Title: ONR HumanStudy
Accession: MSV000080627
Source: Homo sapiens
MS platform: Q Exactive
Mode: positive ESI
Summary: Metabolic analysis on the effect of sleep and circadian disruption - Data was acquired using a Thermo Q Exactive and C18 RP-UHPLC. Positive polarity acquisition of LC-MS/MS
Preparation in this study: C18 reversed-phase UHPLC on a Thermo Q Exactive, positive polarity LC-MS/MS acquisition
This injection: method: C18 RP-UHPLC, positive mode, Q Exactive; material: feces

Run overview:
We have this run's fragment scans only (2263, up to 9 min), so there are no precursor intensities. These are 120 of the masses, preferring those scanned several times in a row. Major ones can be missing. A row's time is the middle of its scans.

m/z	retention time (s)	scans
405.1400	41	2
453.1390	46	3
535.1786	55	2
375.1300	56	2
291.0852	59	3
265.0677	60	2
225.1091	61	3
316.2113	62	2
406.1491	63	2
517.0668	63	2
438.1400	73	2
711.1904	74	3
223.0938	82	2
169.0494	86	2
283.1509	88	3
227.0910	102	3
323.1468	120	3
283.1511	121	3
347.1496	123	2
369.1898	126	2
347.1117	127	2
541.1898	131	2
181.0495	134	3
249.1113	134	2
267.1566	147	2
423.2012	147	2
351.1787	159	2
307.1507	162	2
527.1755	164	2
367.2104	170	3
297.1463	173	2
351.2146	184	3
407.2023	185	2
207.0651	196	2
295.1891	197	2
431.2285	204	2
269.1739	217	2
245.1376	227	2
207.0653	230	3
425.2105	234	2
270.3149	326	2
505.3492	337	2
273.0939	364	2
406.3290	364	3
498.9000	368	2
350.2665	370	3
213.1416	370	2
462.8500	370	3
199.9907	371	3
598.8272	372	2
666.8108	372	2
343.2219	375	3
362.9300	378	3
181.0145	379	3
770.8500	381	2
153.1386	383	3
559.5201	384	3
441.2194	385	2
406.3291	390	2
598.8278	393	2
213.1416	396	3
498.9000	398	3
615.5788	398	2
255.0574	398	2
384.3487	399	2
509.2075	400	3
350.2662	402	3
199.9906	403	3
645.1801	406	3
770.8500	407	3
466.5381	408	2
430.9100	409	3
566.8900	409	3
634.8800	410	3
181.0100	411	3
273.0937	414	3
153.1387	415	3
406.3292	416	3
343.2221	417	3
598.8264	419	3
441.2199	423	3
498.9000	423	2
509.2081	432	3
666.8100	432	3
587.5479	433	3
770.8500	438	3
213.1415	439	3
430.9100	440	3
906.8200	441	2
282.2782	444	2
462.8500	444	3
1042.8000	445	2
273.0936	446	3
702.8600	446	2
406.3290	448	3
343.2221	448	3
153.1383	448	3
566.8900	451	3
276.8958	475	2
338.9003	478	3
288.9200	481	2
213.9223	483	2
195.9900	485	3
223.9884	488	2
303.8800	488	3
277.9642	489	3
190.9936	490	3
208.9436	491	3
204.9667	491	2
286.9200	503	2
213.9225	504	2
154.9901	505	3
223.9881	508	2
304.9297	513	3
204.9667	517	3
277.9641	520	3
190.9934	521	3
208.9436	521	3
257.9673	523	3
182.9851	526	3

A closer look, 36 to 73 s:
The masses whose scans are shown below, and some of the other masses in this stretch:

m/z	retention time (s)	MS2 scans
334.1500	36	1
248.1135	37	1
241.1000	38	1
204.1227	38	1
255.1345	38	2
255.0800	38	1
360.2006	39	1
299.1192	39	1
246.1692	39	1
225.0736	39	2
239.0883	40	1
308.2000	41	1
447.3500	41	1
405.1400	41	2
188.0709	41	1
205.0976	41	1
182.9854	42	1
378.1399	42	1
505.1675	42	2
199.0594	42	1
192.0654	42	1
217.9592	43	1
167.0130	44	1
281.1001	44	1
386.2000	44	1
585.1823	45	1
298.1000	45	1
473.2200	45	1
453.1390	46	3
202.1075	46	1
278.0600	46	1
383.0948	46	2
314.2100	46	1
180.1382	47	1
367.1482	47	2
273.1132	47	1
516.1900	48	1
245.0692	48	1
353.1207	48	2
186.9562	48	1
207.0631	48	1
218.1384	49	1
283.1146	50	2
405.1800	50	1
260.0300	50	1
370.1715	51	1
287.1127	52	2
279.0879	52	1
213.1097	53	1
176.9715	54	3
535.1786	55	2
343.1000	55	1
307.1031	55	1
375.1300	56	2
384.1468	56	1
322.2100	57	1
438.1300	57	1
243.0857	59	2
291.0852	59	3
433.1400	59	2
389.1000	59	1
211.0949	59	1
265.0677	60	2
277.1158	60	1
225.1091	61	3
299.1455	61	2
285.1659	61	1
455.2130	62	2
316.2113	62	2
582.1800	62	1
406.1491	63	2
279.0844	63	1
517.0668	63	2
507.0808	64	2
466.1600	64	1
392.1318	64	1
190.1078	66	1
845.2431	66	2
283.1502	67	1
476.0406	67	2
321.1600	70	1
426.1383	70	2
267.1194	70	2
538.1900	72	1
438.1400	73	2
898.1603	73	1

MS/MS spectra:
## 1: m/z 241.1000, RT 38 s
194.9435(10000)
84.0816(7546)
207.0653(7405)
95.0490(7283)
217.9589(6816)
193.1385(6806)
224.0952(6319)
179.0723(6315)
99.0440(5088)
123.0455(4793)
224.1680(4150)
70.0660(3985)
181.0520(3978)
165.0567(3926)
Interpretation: By mass alone: 84.0816 C5H10N+, 70.0660 C4H8N+.

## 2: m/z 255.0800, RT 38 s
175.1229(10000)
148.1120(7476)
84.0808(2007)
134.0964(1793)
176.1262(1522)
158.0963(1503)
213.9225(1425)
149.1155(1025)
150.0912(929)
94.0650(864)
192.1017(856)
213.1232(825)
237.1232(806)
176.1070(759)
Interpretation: Mass differences fit SO3 to 175.1229. By mass alone: 158.0963 C11H12N+, 148.1120 C10H14N+, 134.0964 C9H12N+, 94.0650 C6H8N+, 84.0808 C5H10N+. Candidate ion formulas, none certain: C11H15N2O3S+, score 0.15.

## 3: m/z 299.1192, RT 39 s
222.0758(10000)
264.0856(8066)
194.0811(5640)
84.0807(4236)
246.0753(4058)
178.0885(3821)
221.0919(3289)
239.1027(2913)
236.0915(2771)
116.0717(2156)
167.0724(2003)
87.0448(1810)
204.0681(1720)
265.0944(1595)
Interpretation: Reads as calcium adduct ion (CaC10H27O5S+).

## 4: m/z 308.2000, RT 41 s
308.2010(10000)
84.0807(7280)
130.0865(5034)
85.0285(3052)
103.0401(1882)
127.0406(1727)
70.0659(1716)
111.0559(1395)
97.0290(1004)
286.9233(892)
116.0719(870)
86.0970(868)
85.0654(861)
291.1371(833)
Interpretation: By mass alone: 130.0865 C6H12NO2+, 97.0290 C5H5O2+, 86.0970 C5H12N+, 85.0654 C5H9O+, 85.0285 C4H5O2+, 84.0807 C5H10N+, 70.0659 C4H8N+.

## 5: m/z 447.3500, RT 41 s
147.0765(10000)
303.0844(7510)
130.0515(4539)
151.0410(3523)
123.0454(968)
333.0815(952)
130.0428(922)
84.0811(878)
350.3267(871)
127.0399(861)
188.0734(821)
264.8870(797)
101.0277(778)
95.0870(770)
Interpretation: By mass alone: 127.0399 C6H7O3+, 84.0811 C5H10N+.

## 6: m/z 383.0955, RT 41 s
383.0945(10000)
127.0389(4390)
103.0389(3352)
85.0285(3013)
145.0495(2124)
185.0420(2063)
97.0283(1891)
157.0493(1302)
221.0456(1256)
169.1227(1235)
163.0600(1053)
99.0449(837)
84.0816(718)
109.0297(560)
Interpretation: By mass alone: 169.1227 C10H17O2+, 103.0389 C4H7O3+, 99.0449 C5H7O2+, 85.0285 C4H5O2+, 84.0816 C5H10N+. Candidate ion formulas, none certain: C11H20N4O9P+, score 0.09.

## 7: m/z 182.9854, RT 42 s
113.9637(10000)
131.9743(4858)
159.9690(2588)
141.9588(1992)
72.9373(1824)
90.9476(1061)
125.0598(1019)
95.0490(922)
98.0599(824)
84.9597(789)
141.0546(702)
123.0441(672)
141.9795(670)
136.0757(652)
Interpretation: Likely inorganic or metal-containing ion.

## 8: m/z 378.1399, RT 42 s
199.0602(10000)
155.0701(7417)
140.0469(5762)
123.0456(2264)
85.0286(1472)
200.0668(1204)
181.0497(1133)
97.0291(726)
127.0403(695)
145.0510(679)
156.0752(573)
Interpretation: [M+NH4]+ of C15H20O10: Glucosyringic acid, COc1cc(C(=O)O)cc(OC)c1OC1OC(CO)C(O)C(O)C1O, or an isomer much like it.
Annotated peaks:
  85.0286: C4H5O2+
  97.0291: C5H5O2+
  140.0469: C7H8O3+•
  155.0701: C8H11O3+
  181.0497: C9H9O4+ loss of C6H15NO6
  199.0602: C9H11O5+ loss of C6H13NO5
  200.0668: C9H12O5+•
Chance of each structure for C15H20O10 [M+NH4]+:
  Glucosyringic acid, COc1cc(C(=O)O)cc(OC)c1OC1OC(CO)C(O)C(O)C1O 0.40
  Benzoic acid + 1O, 2MeO, O-Hex, COc1cc(C(=O)OC2OC(CO)C(O)C(O)C2O)cc(OC)c1O 0.12
  something else 0.48

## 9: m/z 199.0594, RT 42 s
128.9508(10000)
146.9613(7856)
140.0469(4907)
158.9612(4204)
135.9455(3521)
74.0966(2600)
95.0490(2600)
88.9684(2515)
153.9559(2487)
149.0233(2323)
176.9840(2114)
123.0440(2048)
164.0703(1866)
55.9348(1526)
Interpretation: Likely formula C9H10O5 ([M+H]+, ion C9H11O5+). Much of the strong signal is not assigned to this ion.

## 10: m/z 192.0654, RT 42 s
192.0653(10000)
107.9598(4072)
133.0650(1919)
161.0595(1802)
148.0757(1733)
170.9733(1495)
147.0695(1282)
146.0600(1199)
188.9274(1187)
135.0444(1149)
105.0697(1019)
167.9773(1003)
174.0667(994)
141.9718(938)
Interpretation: Likely formula C10H9NO3 ([M+H]+, ion C10H10NO3+).

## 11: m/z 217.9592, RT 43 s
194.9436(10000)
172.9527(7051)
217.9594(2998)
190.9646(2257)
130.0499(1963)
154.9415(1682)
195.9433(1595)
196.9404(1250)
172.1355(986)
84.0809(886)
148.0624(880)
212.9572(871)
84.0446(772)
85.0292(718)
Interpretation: Reads as iron adduct ion (FeC8H6N2S+).

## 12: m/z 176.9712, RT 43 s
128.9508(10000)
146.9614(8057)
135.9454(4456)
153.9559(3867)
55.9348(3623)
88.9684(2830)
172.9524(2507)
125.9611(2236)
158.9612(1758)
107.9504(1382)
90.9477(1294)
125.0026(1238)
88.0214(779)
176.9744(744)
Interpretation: Likely inorganic or metal-containing ion.

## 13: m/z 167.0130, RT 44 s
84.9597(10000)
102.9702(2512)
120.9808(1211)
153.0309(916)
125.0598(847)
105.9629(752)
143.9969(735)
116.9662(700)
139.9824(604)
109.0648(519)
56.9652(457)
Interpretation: Likely inorganic or metal-containing ion. This scan alone may not settle the call.

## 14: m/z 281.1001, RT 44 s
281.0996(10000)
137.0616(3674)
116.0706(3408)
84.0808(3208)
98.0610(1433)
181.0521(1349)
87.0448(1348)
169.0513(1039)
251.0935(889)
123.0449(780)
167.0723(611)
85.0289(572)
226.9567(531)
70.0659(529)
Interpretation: By mass alone: 123.0449 C7H7O2+, 116.0706 C5H10NO2+, 98.0610 C5H8NO+, 87.0448 C4H7O2+, 85.0289 C4H5O2+, 84.0808 C5H10N+, 70.0659 C4H8N+.

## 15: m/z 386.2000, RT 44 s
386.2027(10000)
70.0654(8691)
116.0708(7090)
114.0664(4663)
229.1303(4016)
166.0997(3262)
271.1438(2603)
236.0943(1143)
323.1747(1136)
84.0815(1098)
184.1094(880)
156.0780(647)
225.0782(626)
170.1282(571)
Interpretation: Tentative composition C16H28N5O6+. This scan alone may not settle the call.
Annotated peaks:
  70.0654: C4H8N+
  84.0815: C5H10N+
  114.0664: C4H8N3O+
  116.0708: C5H10NO2+
  166.0997: C10H14O2+•
  170.1282: C8H16N3O+
  229.1303: C9H17N4O3+ loss of C7H11NO3
  236.0943: C15H12N2O+•
  271.1438: C14H17N5O+•
  386.2027: precursor

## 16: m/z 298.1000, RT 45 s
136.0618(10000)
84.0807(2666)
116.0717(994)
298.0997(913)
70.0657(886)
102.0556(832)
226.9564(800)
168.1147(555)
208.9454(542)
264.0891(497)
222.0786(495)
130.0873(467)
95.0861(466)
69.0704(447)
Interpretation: By mass alone: 102.0556 C4H8NO2+, 84.0807 C5H10N+, 70.0657 C4H8N+.

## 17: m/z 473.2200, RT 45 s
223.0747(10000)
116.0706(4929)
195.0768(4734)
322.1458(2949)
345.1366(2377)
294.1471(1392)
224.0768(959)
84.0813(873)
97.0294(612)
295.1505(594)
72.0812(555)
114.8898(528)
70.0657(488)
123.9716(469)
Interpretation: By mass alone: 116.0706 C5H10NO2+, 97.0294 C5H5O2+, 84.0813 C5H10N+, 72.0812 C4H10N+.

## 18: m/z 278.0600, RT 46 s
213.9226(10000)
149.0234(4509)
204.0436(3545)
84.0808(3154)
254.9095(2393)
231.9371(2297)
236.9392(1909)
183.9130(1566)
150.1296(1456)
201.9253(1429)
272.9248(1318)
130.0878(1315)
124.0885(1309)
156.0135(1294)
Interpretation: Unassigned.

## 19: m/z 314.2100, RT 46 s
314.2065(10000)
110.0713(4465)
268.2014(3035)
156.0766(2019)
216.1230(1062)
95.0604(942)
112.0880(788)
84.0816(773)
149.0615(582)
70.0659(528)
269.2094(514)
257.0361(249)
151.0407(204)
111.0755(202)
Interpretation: Tentative composition C15H28N3O4+.
Annotated peaks:
  70.0659: C4H8N+
  84.0816: C5H10N+
  95.0604: C5H7N2+
  110.0713: C5H8N3+
  156.0766: C6H10N3O2+ loss of C9H18O2
  216.1230: C10H18NO4+ loss of C5H10N2
  268.2014: C14H26N3O2+ loss of CH2O2
  314.2065: precursor

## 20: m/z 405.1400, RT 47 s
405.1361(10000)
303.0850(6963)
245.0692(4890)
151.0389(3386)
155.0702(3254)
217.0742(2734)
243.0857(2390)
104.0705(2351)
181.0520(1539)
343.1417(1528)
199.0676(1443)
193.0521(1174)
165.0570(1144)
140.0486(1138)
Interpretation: Mass differences fit C6H10O5 to 243.0857. By mass alone: 104.0705 C4H10NO2+.

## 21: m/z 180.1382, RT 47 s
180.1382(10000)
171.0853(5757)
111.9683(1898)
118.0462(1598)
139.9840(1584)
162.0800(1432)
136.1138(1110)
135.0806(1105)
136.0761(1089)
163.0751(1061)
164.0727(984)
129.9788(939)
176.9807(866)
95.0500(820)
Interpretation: Tentative composition C11H18NO+. Much of the strong signal is not assigned to this ion.

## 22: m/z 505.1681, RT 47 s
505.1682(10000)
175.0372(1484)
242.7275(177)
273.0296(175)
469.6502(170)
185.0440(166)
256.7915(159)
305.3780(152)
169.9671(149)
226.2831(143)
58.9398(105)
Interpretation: Likely formula C23H30O11 ([M+Na]+, ion C23H30NaO11+). This scan alone may not settle the call.
Annotated peaks:
  175.0372: C8H8NaO3+
  185.0440: C8H9O5+
  505.1682: precursor

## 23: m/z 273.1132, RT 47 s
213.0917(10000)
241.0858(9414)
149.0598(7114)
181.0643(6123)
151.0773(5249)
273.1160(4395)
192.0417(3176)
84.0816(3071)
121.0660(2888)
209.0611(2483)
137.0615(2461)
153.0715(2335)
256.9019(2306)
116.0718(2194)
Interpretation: Mass differences fit C2H4O2 to 213.0917. By mass alone: 84.0816 C5H10N+.

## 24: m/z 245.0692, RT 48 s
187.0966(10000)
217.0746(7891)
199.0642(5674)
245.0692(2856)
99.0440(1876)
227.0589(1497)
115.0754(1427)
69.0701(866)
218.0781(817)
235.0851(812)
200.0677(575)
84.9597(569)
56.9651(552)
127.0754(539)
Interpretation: Mass differences fit H2O to 227.0589, CO to 217.0746, CH2O2 to 199.0642. By mass alone: 69.0701 C5H9+.

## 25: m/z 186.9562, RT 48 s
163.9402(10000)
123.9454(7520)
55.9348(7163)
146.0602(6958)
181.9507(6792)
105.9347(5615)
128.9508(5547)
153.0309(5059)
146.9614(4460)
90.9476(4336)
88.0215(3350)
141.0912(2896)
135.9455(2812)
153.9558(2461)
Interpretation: Likely inorganic or metal-containing ion.

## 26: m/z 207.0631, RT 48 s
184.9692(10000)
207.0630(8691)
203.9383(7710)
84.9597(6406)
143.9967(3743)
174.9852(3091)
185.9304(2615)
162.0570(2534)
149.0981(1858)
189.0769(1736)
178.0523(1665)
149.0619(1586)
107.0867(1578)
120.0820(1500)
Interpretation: No confident match or formula.

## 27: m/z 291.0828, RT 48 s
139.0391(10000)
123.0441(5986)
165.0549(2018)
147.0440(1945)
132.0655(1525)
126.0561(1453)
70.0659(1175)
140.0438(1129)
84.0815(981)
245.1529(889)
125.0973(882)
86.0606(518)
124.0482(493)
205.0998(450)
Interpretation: By mass alone: 132.0655 C5H10NO3+, 86.0606 C4H8NO+, 84.0815 C5H10N+, 70.0659 C4H8N+. Candidate ion formulas, none certain: C10H15N2O8+, score 0.15.

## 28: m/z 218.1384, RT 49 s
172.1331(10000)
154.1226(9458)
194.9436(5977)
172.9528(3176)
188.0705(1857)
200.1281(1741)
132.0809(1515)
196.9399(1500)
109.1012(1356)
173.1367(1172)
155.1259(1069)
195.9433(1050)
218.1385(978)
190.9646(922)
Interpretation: Composition C10H20NO4+; not identified further. This scan alone may not settle the call.
Annotated peaks:
  109.1012: C8H13+ loss of C2H7NO4
  132.0809: C9H10N+
  154.1226: C9H16NO+ loss of CH2O2 + H2O
  172.1331: C9H18NO2+ loss of CH2O2
  200.1281: C10H18NO3+ loss of H2O
  218.1385: precursor

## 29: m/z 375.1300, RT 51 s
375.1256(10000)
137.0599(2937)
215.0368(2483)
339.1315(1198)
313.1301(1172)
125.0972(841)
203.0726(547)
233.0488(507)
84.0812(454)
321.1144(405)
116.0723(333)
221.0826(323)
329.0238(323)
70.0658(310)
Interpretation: By mass alone: 84.0812 C5H10N+, 70.0658 C4H8N+.

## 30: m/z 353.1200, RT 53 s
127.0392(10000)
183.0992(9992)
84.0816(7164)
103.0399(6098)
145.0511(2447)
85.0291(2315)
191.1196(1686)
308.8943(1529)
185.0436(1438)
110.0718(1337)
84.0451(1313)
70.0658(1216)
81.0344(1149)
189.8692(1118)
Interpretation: By mass alone: 127.0392 C6H7O3+, 103.0399 C4H7O3+, 85.0291 C4H5O2+, 84.0816 C5H10N+, 84.0451 C4H6NO+, 81.0344 C5H5O+, 70.0658 C4H8N+.

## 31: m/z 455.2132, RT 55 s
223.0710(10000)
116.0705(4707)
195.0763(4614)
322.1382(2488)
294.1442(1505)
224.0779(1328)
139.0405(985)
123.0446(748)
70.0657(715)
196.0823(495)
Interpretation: By mass alone: 123.0446 C7H7O2+, 116.0705 C5H10NO2+, 70.0657 C4H8N+.

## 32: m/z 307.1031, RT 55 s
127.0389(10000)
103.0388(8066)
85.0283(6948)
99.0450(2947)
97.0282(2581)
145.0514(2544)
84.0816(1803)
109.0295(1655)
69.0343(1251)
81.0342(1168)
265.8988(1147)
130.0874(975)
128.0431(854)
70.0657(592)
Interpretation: Mass differences fit C6H10O5 to 145.0514, C6H12O6 to 127.0389. By mass alone: 103.0388 C4H7O3+, 99.0450 C5H7O2+, 85.0283 C4H5O2+, 84.0816 C5H10N+, 81.0342 C5H5O+, 70.0657 C4H8N+, 69.0343 C4H5O+. Candidate ion formulas, none certain: C13H15N4O5+, score 0.25.

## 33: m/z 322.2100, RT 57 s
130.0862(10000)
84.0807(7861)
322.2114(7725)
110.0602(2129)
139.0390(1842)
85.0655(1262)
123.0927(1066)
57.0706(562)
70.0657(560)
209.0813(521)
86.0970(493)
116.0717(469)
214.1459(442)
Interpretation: By mass alone: 85.0655 C5H9O+, 84.0807 C5H10N+, 70.0657 C4H8N+, 57.0706 C4H9+. Candidate ion formulas, none certain: C17H28N3O3+, score 0.08.

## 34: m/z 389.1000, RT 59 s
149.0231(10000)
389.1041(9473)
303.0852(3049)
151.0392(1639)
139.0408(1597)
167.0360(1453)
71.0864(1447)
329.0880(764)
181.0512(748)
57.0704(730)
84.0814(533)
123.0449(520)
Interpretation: By mass alone: 123.0449 C7H7O2+, 84.0814 C5H10N+, 71.0864 C5H11+, 57.0704 C4H9+. Candidate ion formulas, none certain: C15H21N2O8S+, score 0.21.

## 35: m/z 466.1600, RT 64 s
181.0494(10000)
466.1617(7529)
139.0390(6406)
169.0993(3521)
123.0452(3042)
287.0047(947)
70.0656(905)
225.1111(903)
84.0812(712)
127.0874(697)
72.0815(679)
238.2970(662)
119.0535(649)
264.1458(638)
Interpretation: By mass alone: 127.0874 C6H11N2O+, 84.0812 C5H10N+, 72.0815 C4H10N+, 70.0656 C4H8N+.

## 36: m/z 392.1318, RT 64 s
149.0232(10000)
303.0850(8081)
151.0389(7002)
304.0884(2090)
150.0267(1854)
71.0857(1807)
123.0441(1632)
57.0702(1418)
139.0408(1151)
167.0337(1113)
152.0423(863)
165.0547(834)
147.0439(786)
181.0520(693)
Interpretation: Likely formula C19H18O8 ([M+NH4]+, ion C19H22NO8+).
Annotated peaks:
  57.0702: C4H9+
  71.0857: C5H11+
  123.0441: C7H7O2+
  147.0439: C9H7O2+
  149.0232: C8H5O3+
  151.0389: C8H7O3+
  165.0547: C9H9O3+
  167.0337: C8H7O4+
  303.0850: C16H15O6+ loss of C3H7NO2

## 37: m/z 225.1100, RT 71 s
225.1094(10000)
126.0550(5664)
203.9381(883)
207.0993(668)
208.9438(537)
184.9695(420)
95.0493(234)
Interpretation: Tentative composition C10H18NaO4+. This scan alone may not settle the call.

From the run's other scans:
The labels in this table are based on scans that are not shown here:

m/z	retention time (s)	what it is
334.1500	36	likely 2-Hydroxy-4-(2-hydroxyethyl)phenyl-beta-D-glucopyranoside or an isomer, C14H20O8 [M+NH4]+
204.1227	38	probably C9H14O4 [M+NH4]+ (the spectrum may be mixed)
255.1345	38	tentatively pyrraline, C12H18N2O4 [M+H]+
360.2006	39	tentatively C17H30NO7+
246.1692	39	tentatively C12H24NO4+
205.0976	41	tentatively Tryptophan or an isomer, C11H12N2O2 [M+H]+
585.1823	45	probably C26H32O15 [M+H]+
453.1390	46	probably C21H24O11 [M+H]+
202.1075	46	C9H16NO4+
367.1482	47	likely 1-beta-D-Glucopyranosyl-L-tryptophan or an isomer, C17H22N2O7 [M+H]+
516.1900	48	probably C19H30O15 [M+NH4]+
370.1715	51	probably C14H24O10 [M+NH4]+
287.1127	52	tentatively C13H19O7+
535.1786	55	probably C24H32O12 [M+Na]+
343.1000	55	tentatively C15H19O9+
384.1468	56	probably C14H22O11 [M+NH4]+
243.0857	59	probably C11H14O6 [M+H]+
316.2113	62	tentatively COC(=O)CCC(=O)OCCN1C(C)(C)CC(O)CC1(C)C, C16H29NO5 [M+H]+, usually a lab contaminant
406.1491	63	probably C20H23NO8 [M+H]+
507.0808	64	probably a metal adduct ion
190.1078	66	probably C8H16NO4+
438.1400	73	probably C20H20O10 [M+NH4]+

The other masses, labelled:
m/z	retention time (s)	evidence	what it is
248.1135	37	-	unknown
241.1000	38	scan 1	unknown
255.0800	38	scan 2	unknown
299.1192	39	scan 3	probably a calcium adduct ion
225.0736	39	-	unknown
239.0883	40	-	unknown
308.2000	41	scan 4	unknown
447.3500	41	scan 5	unknown
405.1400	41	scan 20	unknown
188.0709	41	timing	probably [M+H-NH3]+ of the molecule that gives 205.0976 (tentatively Tryptophan or an isomer)
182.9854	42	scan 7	probably an inorganic or metal-containing ion
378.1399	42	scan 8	Glucosyringic acid or an isomer, C15H20O10 [M+NH4]+
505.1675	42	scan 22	probably C23H30O11 [M+Na]+
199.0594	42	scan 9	probably C9H10O5 [M+H]+ (the spectrum may be mixed)
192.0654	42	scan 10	probably C10H9NO3 [M+H]+
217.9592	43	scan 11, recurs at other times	probably an iron adduct ion (perhaps background, or a peak's tail)
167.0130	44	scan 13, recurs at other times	probably an inorganic or metal-containing ion (perhaps background, or a peak's tail)
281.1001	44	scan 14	unknown
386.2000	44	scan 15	tentatively C16H28N5O6+
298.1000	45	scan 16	unknown
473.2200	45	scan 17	unknown
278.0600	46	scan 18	unknown
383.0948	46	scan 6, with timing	probably [M+Na]+ of the molecule that gives 378.1399 (Glucosyringic acid or an isomer)
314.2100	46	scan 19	tentatively C15H28N3O4+
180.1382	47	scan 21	tentatively C11H18NO+ (the spectrum may be mixed)
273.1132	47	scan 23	unknown
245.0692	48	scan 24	unknown
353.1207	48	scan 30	unknown
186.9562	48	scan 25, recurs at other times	probably an inorganic or metal-containing ion (perhaps background, or a peak's tail)
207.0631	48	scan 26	unknown
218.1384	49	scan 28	probably C10H20NO4+
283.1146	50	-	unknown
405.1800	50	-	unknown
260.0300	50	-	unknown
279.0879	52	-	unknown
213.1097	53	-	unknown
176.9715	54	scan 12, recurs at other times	probably an inorganic or metal-containing ion (perhaps background, or a peak's tail)
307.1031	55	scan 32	unknown
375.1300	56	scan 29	unknown
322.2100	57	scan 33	unknown
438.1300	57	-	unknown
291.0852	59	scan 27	unknown
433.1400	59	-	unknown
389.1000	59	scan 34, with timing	probably [M+Na]+ of the molecule that gives 384.1468 (C14H22O11)
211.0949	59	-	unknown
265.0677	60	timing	probably [M+Na]+ of the molecule that gives 243.0857 (C11H14O6)
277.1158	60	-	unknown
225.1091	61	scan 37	tentatively C10H18NaO4+
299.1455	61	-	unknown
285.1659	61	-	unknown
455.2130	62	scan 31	unknown
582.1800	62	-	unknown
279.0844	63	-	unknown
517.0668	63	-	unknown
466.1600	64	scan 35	unknown
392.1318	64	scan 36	probably C19H18O8 [M+NH4]+
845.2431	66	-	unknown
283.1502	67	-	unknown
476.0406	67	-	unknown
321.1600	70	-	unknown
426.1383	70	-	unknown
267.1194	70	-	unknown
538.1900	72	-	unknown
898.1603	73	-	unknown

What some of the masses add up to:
- At 41 s, 2 masses probably come from one molecule, tentatively Tryptophan or an isomer (C11H12N2O2): 205.0976 [M+H]+ and 188.0709 [M+H-NH3]+.
- At 42 s, 2 masses probably come from one molecule, Glucosyringic acid or an isomer (C15H20O10): 378.1399 [M+NH4]+ and 383.0948 [M+Na]+.
- At 56 s, 2 masses probably come from one molecule, C14H22O11: 384.1468 [M+NH4]+ and 389.1000 [M+Na]+.
- At 59 s, 2 masses probably come from one molecule, C11H14O6: 243.0857 [M+H]+ and 265.0677 [M+Na]+.